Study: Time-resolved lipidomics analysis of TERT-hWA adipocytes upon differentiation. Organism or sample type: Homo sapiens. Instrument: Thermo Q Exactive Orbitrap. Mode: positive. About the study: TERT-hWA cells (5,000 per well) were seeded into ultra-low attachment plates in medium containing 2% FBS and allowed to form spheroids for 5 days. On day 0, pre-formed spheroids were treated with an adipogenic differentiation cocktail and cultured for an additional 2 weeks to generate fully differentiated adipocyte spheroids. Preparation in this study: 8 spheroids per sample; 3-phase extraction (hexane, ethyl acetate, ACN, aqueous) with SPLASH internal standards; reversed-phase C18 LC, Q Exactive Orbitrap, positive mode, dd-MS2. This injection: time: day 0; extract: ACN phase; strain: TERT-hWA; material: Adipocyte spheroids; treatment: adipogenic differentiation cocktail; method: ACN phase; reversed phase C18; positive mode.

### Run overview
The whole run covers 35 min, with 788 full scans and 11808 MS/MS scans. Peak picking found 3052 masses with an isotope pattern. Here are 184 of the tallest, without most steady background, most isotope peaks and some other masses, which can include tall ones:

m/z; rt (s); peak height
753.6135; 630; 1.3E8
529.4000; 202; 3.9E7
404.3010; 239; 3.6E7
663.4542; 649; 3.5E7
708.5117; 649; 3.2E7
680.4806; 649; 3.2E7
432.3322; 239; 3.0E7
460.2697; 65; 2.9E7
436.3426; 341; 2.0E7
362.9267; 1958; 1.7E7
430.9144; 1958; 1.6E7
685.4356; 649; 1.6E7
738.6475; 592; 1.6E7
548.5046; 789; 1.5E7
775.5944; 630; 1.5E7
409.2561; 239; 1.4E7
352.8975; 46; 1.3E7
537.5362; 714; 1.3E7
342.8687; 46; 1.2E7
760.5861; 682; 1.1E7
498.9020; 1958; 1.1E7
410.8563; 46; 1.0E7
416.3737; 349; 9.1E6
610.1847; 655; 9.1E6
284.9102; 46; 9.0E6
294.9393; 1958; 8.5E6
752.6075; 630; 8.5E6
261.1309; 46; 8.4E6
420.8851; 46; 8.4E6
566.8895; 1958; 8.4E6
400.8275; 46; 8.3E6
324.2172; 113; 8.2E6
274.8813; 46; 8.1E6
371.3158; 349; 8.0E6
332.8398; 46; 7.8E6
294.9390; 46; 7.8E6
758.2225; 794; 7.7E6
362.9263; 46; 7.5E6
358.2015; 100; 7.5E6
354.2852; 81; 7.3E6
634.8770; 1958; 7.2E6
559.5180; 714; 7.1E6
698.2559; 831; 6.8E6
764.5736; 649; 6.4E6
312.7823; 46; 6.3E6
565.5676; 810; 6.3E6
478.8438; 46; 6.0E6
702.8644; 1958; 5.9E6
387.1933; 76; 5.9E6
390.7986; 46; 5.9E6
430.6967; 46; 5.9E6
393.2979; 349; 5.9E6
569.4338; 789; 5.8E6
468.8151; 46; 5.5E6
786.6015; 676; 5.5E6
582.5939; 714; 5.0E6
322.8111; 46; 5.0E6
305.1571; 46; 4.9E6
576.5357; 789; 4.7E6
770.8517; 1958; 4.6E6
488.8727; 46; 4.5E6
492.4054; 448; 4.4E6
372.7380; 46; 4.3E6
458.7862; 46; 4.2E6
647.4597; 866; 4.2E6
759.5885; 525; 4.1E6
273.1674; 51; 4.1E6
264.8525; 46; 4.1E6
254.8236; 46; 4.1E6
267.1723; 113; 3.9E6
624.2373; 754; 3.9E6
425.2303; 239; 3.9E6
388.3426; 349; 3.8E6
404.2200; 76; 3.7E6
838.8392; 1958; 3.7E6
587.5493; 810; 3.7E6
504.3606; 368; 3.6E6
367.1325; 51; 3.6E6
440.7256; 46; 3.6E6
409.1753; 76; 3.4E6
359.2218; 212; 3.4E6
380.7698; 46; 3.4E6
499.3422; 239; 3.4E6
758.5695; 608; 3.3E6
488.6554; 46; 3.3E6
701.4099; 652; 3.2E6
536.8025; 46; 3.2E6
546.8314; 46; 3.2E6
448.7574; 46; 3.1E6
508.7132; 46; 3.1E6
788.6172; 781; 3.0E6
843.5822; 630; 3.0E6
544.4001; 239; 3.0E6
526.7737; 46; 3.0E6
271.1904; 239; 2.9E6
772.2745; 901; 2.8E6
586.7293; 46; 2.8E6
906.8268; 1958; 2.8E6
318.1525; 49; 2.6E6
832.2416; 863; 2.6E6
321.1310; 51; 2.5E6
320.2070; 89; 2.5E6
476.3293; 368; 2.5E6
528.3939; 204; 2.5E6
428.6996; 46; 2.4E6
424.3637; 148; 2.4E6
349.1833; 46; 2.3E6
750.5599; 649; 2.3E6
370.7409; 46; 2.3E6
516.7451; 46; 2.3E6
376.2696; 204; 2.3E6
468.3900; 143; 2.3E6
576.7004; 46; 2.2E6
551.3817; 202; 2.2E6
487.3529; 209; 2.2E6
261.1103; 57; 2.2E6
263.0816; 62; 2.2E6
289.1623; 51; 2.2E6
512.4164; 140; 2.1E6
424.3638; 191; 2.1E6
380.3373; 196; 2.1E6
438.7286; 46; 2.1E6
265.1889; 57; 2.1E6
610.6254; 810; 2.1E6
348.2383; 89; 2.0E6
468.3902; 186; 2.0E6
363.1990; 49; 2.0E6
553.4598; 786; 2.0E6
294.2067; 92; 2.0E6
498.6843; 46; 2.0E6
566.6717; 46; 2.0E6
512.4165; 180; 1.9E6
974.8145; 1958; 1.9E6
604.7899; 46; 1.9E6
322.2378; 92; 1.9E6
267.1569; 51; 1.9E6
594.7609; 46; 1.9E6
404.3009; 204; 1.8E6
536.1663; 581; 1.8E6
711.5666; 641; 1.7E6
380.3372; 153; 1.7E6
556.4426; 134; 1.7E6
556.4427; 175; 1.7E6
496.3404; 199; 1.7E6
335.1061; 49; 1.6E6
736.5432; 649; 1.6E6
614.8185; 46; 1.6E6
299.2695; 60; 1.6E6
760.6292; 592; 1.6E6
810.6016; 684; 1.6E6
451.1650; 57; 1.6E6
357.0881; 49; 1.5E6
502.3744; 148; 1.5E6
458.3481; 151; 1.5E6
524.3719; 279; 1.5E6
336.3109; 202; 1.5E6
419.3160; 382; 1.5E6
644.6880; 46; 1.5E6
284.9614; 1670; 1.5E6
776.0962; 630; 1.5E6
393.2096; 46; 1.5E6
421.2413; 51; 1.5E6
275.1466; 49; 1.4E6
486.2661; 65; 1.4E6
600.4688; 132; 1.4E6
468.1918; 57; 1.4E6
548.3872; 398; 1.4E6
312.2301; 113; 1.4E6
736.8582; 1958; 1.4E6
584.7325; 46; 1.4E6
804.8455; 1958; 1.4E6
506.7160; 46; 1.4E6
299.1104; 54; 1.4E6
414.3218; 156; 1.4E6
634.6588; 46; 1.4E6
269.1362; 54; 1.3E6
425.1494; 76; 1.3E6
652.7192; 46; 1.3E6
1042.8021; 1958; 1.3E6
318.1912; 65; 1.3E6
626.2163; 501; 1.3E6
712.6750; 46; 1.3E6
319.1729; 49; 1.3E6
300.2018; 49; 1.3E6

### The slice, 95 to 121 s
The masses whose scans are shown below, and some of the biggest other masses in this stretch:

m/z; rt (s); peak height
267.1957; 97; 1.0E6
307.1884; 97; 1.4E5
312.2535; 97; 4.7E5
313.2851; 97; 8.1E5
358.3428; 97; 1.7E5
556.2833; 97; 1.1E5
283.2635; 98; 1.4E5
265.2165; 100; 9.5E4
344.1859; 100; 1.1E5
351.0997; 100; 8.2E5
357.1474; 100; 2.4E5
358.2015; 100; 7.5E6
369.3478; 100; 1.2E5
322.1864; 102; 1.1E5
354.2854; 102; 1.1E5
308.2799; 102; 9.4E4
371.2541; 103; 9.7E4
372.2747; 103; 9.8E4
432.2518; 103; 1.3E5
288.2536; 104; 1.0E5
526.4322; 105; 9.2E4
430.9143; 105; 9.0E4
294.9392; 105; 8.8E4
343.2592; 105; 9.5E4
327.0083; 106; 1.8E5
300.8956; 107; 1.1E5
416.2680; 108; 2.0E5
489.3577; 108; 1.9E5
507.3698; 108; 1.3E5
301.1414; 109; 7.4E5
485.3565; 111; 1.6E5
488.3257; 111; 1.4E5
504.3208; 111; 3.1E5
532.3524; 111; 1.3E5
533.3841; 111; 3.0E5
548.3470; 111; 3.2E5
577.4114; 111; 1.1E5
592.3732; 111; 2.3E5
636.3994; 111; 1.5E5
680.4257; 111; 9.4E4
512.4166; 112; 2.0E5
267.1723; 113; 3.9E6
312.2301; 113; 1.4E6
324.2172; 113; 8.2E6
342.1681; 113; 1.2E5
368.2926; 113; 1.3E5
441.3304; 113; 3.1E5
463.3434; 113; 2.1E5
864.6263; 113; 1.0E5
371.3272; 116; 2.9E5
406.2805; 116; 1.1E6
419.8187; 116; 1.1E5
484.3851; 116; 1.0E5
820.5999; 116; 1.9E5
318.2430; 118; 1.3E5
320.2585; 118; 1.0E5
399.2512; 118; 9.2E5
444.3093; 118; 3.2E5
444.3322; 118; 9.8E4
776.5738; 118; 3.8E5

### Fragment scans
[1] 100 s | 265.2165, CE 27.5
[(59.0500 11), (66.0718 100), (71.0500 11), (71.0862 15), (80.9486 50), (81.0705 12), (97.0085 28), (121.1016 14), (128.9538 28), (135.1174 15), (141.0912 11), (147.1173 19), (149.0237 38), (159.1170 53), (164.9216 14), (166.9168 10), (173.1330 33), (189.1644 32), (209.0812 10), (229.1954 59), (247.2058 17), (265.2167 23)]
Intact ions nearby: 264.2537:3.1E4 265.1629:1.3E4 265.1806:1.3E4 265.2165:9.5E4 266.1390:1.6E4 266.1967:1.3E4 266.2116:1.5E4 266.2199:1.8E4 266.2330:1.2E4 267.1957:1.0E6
The ion is C17H29O2+. Much of the strong signal is not assigned to this ion.

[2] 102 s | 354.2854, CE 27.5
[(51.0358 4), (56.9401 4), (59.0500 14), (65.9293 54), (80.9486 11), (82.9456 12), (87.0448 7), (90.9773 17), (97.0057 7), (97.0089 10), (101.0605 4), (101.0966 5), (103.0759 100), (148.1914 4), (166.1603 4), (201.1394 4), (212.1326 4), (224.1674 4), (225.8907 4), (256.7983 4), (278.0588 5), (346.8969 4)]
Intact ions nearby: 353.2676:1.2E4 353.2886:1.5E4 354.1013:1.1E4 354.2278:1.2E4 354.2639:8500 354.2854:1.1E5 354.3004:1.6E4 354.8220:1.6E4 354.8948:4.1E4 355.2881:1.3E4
Ion C17H40NO6+, likely [M+NH4]+ of C17H36O6; structure open. Confidence 0.78. Class: Organooxygen compounds.
Chance of each structure for C17H36O6 [M+NH4]+: CCCCCCOCCOCCOCCOCCOCCOC, p=0.15; something else, p=0.85
Peak formulas, by exact mass: 103.0759: C5H11O2+; 101.0966: C6H13O+; 87.0448: C4H7O2+; 59.0500: C3H7O+

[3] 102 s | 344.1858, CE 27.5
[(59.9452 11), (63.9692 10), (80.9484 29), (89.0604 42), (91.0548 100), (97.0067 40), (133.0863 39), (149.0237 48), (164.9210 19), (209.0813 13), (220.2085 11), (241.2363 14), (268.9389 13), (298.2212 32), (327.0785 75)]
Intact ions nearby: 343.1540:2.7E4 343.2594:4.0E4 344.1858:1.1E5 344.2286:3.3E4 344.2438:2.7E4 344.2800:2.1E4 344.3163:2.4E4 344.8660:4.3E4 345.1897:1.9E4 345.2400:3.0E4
Ion formula probably C20H26NO4+. This scan alone may not settle the call. The spectrum may be mixed.

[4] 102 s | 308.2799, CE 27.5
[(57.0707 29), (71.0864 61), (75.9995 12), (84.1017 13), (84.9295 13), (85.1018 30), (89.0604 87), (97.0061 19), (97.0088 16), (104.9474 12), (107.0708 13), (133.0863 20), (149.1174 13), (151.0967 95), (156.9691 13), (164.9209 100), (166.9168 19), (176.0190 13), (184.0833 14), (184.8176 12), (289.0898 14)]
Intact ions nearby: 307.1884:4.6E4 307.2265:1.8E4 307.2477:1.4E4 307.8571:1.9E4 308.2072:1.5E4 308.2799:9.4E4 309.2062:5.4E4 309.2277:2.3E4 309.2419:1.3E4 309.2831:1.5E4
Ion C16H38NO4+, likely [M+NH4]+ of C16H34O4; structure open. Confidence 0.84. Class: Organooxygen compounds.
Chance of each structure for C16H34O4 [M+NH4]+: 2-[2-(2-decoxyethoxy)ethoxy]ethanol, CCCCCCCCCCOCCOCCOCCO, p=0.21; 2-[2-(2-decan-2-yloxyethoxy)ethoxy]ethanol, CCCCCCCCC(C)OCCOCCOCCO, p=0.16; 2-[2-[2-(3-methylnonoxy)ethoxy]ethoxy]ethanol, CCCCCCC(C)CCOCCOCCOCCO, p=0.03; 2-[2-(2-decan-3-yloxyethoxy)ethoxy]ethanol, CCCCCCCC(CC)OCCOCCOCCO, p=0.03; something else, p=0.57
Peak formulas, by exact mass: 151.0967: C6H15O4+; 149.1174: C7H17O3+; 107.0708: C4H11O3+; 85.1018: C6H13+; 71.0864: C5H11+; 57.0707: C4H9+

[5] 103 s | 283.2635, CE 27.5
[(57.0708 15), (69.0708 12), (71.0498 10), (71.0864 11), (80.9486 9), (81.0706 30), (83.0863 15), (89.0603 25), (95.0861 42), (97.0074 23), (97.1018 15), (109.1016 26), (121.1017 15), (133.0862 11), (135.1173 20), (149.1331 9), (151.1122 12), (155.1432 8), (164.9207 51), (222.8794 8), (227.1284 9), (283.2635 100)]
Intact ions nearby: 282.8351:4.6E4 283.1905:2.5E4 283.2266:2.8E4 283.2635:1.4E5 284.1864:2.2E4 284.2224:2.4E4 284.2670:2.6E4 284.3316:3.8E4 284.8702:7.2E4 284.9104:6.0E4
Ion C18H35O2+, likely [M+H]+ of C18H34O2; structure open. Confidence 0.90. The spectrum may be mixed.
Peak formulas, by exact mass: 283.2635: C18H35O2+ precursor; 155.1432: C10H19O+; 151.1122: C10H15O+; 149.1331: C11H17+; 135.1173: C10H15+; 121.1017: C9H13+; 109.1016: C8H13+; 97.1018: C7H13+; 95.0861: C7H11+; 83.0863: C6H11+; 81.0706: C6H9+; 71.0864: C5H11+; 71.0498: C4H7O+; 69.0708: C5H9+; 57.0708: C4H9+

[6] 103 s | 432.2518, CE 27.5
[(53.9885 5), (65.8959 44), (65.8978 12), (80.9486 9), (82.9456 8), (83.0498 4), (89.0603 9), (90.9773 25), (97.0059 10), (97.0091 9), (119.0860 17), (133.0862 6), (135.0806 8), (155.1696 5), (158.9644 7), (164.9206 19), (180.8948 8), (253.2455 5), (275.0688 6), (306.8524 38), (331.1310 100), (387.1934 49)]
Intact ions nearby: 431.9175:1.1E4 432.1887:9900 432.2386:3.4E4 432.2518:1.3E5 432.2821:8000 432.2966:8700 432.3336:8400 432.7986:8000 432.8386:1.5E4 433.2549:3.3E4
Losses from the precursor: C2H7N to 387.1934. Fragments with one fitting formula: 135.0806 C9H11O+, 133.0862 C6H13O3+, 119.0860 C9H11+, 89.0603 C4H9O2+.

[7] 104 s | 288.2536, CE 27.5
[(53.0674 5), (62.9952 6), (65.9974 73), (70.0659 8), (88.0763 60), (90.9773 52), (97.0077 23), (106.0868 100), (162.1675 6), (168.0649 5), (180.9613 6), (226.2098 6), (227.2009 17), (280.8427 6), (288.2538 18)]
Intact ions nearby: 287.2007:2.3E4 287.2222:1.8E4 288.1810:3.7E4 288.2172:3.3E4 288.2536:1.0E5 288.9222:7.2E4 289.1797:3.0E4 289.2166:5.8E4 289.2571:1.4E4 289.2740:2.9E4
[M+H]+ of C16H33NO3; probably Lauryl diethanolamide, CCCCCCCCCCCC(=O)N(CCO)CCO or a near isomer. Confidence 0.90. Class: Fatty Acyls.
Peak formulas, by exact mass: 288.2538: C16H34NO3+ precursor; 227.2009: C14H27O2+ loss of C2H7NO; 106.0868: C4H12NO2+; 88.0763: C4H10NO+; 70.0659: C4H8N+

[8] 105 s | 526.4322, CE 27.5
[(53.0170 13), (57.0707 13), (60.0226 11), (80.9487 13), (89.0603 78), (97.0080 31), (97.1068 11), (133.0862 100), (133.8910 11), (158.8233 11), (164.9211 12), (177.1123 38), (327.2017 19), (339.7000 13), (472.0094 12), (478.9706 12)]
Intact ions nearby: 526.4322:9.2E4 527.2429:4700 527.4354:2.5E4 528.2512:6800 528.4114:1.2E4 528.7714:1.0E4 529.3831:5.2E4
Ion C27H60NO8+, likely [M+NH4]+ of C27H56O8; structure open. Confidence 0.80. Class: Organooxygen compounds. This scan alone may not settle the call.
Chance of each structure for C27H56O8 [M+NH4]+: CCCCCCCCCCCCCOCCOCCOCCOCCOCCOCCOCCO, p=0.32; CC(C)CCCCCCCCCCOCCOCCOCCOCCOCCOCCOCCO, p=0.05; something else, p=0.63
Peak formulas, by exact mass: 327.2017: C14H31O8+; 57.0707: C4H9+

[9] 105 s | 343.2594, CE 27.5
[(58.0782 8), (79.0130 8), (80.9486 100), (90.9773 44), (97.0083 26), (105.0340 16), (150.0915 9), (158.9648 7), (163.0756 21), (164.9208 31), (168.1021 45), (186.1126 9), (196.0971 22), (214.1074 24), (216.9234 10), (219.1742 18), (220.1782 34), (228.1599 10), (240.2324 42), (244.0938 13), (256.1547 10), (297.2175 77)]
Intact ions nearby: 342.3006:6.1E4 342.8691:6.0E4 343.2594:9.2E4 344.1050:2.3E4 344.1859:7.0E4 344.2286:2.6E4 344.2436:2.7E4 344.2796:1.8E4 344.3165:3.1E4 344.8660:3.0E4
Ion formula probably C18H35N2O4+. This spectrum alone may not be enough to confirm it. Confidence 0.53. The spectrum may be mixed.
Peak formulas, by exact mass: 297.2175: C16H29N2O3+ loss of C2H6O; 256.1547: C13H22NO4+ loss of C5H13N; 240.2324: C15H30NO+; 228.1599: C12H22NO3+; 219.1742: C15H23O+; 214.1074: C10H16NO4+; 186.1126: C9H16NO3+; 168.1021: C9H14NO2+; 163.0756: C10H11O2+; 150.0915: C9H12NO+; 105.0340: C7H5O+

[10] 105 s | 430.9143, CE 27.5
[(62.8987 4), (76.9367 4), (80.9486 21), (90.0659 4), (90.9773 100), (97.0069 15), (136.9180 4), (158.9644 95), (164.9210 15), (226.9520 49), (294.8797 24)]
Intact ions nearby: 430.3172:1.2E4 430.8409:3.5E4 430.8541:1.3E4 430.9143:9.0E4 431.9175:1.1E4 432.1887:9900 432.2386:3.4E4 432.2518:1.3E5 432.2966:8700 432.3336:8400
Likely salt cluster ion. Confidence 0.84.

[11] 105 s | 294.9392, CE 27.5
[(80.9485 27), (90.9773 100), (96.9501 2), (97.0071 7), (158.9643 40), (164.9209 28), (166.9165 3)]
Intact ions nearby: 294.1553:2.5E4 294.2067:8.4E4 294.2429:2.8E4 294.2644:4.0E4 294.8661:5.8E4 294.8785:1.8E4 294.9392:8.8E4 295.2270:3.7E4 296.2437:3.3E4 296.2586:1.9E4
Likely salt cluster ion. Confidence 0.80. The spectrum may be mixed.

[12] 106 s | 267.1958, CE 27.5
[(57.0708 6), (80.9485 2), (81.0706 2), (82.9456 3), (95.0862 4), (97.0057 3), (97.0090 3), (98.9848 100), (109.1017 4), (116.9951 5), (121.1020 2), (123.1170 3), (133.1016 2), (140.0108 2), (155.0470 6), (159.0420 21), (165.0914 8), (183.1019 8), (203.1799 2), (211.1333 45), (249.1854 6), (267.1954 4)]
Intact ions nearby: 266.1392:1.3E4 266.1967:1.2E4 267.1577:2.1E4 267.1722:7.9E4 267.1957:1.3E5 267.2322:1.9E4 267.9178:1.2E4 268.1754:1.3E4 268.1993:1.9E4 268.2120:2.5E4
Ion formula probably C16H27O3+. Much of the strong signal is not assigned to this ion. The spectrum may be mixed.

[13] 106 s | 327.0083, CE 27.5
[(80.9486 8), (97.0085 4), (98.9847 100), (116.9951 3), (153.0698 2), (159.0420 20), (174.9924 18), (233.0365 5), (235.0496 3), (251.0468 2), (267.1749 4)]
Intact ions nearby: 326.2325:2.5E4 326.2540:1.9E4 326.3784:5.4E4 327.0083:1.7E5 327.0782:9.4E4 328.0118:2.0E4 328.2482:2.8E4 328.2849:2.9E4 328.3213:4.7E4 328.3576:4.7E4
Ion formula probably C9H19Cl3O4P+. The spectrum may be mixed.

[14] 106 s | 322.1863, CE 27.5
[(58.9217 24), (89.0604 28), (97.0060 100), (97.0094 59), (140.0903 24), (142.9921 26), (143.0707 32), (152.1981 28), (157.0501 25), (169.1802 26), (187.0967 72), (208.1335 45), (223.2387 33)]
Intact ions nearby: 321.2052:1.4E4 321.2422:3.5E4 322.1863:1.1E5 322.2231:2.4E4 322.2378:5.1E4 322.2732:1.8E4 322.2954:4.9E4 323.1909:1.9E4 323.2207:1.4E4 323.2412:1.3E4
Fragments with one fitting formula: 143.0707 C7H11O3+. The spectrum may be mixed.

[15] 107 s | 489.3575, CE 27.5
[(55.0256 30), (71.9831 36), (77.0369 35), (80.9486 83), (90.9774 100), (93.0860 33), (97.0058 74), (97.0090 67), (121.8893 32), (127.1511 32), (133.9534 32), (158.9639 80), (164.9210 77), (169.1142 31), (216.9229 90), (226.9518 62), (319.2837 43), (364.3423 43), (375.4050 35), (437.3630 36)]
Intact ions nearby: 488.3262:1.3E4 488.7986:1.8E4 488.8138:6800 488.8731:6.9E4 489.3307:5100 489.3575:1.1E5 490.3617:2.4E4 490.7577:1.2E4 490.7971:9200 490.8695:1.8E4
Ion formula probably C30H49O5+. This spectrum alone may not be enough to confirm it. Much of the strong signal is not assigned to this ion.

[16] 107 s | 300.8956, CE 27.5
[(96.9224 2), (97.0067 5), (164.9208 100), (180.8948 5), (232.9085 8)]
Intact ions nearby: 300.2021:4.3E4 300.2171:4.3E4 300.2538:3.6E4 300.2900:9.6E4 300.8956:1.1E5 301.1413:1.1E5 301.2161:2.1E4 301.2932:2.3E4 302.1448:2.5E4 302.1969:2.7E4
Likely inorganic or metal-containing ion. Confidence 0.80. The spectrum may be mixed.

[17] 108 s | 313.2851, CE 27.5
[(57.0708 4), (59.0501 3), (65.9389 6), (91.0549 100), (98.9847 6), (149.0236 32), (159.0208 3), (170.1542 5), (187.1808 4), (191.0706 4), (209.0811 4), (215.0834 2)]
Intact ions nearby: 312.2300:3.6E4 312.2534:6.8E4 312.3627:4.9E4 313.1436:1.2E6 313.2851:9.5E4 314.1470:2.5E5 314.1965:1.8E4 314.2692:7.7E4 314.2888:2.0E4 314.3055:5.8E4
Ion formula probably C18H37N2O2+. Confidence 0.60. The spectrum may be mixed.
Peak formulas, by exact mass: 187.1808: C10H23N2O+; 170.1542: C10H20NO+; 91.0549: C7H7+; 57.0708: C4H9+

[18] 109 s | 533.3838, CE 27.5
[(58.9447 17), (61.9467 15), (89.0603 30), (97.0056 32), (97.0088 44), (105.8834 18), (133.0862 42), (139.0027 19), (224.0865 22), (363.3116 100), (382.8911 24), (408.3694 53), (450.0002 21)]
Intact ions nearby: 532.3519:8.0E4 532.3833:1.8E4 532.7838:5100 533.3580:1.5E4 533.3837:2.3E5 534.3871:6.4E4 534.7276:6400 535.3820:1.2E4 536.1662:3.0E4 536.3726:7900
Fragments with one fitting formula: 133.0862 C6H13O3+, 89.0603 C4H9O2+.

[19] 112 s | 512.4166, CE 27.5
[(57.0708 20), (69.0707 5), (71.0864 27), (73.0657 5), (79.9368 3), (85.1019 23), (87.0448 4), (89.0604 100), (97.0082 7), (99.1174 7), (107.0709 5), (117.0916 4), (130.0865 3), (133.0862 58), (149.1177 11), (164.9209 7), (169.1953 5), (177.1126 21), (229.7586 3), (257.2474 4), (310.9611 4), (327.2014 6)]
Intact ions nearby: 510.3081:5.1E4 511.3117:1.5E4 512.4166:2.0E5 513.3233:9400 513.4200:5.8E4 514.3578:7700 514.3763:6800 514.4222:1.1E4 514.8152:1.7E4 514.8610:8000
[M+NH4]+ of C26H54O8; a weak lead is Dodecylheptaglycol, CCCCCCCCCCCCOCCOCCOCCOCCOCCOCCOCCO or something close to it. Confidence 0.52. Class: Organooxygen compounds.
Chance of each structure for C26H54O8 [M+NH4]+: Dodecylheptaglycol, CCCCCCCCCCCCOCCOCCOCCOCCOCCOCCOCCO, p=0.32; something else, p=0.68
Peak formulas, by exact mass: 327.2014: C14H31O8+; 177.1126: C8H17O4+; 169.1953: C12H25+; 149.1177: C7H17O3+; 133.0862: C6H13O3+; 107.0709: C4H11O3+; 99.1174: C7H15+; 89.0604: C4H9O2+; 87.0448: C4H7O2+; 85.1019: C6H13+; 73.0657: C4H9O+; 71.0864: C5H11+; 69.0707: C5H9+; 57.0708: C4H9+

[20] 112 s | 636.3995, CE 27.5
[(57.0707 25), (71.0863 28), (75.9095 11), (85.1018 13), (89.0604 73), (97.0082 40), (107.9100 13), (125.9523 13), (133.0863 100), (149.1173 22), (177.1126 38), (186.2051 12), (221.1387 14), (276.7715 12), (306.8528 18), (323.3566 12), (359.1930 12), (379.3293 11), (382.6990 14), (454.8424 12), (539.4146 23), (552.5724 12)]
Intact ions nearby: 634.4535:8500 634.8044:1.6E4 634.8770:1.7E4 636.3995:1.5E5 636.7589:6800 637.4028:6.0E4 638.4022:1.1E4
Ion C28H62NO12S+, likely [M+NH4]+ of C28H58O12S; structure open. This scan alone may not settle the call. Confidence 0.77.
Chance of each structure for C28H58O12S [M+NH4]+: CCCCCCCCCCCCOCCOCCOCCOCCOCCOCCOCCOCCOS(=O)(=O)O, p=0.36; something else, p=0.64
Peak formulas, by exact mass: 359.1930: C14H31O10+; 221.1387: C10H21O5+; 177.1126: C8H17O4+; 149.1173: C7H17O3+; 133.0863: C6H13O3+; 89.0604: C4H9O2+; 85.1018: C6H13+; 71.0863: C5H11+; 57.0707: C4H9+

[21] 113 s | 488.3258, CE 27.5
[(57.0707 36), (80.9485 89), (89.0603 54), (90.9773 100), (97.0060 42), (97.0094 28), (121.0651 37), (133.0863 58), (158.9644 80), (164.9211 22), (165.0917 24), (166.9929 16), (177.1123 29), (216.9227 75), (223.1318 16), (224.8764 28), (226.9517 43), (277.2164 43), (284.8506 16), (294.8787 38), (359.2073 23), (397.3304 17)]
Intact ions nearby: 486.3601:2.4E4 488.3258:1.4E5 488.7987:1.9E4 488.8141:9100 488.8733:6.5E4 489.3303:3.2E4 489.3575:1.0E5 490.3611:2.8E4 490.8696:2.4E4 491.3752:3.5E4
Ion formula probably C22H50NO8S+. This spectrum alone may not be enough to confirm it. Much of the strong signal is not assigned to this ion.

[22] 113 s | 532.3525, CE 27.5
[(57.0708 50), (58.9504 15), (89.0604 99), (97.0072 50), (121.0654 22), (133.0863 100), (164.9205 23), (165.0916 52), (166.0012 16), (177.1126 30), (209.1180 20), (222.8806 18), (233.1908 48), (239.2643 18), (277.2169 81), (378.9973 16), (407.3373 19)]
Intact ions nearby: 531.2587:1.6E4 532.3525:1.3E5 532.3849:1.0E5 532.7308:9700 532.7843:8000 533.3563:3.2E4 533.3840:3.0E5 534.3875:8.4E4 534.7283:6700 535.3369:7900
Ion formula probably C24H54NO9S+. This spectrum alone may not be enough to confirm it. Confidence 0.82.
Chance of each structure for C24H50O9S [M+NH4]+: CCCCCCCCCCCCCCOCCOCCOCCOCCOCCOS(=O)(=O)O, p=0.41; something else, p=0.59
Peak formulas, by exact mass: 407.3373: C22H47O6+; 277.2169: C18H29O2+; 233.1908: C16H25O+; 209.1180: C12H17O3+; 177.1126: C8H17O4+; 165.0916: C10H13O2+; 133.0863: C6H13O3+; 121.0654: C8H9O+; 89.0604: C4H9O2+; 57.0708: C4H9+

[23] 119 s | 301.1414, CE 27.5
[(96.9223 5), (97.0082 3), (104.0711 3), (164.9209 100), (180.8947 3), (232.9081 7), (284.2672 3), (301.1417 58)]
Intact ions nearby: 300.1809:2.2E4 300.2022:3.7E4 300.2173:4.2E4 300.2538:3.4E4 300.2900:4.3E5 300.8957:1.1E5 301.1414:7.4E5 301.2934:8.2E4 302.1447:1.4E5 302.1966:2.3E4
The ion is C16H22NaO4+. Another ion of the same compound would help confirm this. Much of the strong signal is not assigned to this ion.

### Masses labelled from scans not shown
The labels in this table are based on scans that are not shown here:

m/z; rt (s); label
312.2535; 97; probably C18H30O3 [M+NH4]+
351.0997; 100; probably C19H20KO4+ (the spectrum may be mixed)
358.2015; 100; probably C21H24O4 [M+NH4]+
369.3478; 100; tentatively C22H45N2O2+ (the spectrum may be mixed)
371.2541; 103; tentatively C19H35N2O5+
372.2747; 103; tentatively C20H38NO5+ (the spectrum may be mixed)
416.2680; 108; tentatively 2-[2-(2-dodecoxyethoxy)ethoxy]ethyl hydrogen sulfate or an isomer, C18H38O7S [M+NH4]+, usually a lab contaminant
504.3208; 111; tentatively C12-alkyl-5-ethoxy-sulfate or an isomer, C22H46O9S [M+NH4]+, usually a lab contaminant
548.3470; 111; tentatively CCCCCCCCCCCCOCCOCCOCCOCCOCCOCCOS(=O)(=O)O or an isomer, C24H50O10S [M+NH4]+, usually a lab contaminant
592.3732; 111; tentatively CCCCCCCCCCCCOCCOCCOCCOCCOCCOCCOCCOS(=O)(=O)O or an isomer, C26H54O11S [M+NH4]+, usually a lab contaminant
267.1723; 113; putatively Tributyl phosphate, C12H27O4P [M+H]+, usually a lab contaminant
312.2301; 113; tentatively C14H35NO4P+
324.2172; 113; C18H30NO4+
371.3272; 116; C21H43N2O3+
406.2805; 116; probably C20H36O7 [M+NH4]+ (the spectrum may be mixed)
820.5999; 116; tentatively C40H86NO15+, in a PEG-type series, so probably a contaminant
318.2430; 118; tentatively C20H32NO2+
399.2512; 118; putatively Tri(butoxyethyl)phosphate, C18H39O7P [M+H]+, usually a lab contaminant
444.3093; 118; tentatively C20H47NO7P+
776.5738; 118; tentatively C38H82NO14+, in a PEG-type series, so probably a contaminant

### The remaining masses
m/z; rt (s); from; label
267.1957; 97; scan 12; tentatively C16H27O3+ (the spectrum may be mixed)
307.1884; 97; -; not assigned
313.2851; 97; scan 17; tentatively C18H37N2O2+ (the spectrum may be mixed)
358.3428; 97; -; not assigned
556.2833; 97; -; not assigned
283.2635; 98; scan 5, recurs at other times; probably C18H34O2 [M+H]+ (the spectrum may be mixed) (perhaps background, or a peak's tail)
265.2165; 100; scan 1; probably C17H29O2+ (the spectrum may be mixed)
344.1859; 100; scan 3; tentatively C20H26NO4+ (the spectrum may be mixed)
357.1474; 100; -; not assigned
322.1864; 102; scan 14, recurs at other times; not assigned (perhaps background, or a peak's tail)
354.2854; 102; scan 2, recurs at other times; probably C17H36O6 [M+NH4]+ (perhaps background, or a peak's tail)
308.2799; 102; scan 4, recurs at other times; probably C16H34O4 [M+NH4]+ (perhaps background, or a peak's tail)
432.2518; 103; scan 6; not assigned
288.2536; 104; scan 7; likely Lauryl diethanolamide or an isomer, C16H33NO3 [M+H]+, usually a lab contaminant
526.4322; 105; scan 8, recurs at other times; probably C27H56O8 [M+NH4]+ (perhaps background, or a peak's tail)
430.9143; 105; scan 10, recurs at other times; probably a salt cluster ion (perhaps background, or a peak's tail)
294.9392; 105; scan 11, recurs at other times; probably a salt cluster ion (perhaps background, or a peak's tail)
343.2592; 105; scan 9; tentatively C18H35N2O4+ (the spectrum may be mixed)
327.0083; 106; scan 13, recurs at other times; tentatively C9H19Cl3O4P+ (the spectrum may be mixed) (perhaps background, or a peak's tail)
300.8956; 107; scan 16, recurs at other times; probably an inorganic or metal-containing ion (perhaps background, or a peak's tail)
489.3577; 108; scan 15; tentatively C30H49O5+ (the spectrum may be mixed)
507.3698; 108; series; likely an ethoxylated polymer, in a series with steps of C2H4O
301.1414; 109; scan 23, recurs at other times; probably C16H22NaO4+ (the spectrum may be mixed) (perhaps background, or a peak's tail)
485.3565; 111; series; likely an ethoxylated polymer, in a series with steps of C2H4O
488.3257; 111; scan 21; tentatively C22H50NO8S+ (the spectrum may be mixed), in a PEG-type series, so probably a contaminant
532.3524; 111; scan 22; tentatively C24H54NO9S+, in a PEG-type series, so probably a contaminant
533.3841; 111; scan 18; not assigned
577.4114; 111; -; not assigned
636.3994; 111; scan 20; probably C28H58O12S [M+NH4]+, in a PEG-type series, so probably a contaminant
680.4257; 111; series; likely an ethoxylated polymer, in a series with steps of C2H4O
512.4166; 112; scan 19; tentatively Dodecylheptaglycol or an isomer, C26H54O8 [M+NH4]+, usually a lab contaminant
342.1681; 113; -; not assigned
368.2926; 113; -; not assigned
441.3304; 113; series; likely an ethoxylated polymer, in a series with steps of C2H4O
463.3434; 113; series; likely an ethoxylated polymer, in a series with steps of C2H4O
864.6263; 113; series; likely an ethoxylated polymer, in a series with steps of C2H4O
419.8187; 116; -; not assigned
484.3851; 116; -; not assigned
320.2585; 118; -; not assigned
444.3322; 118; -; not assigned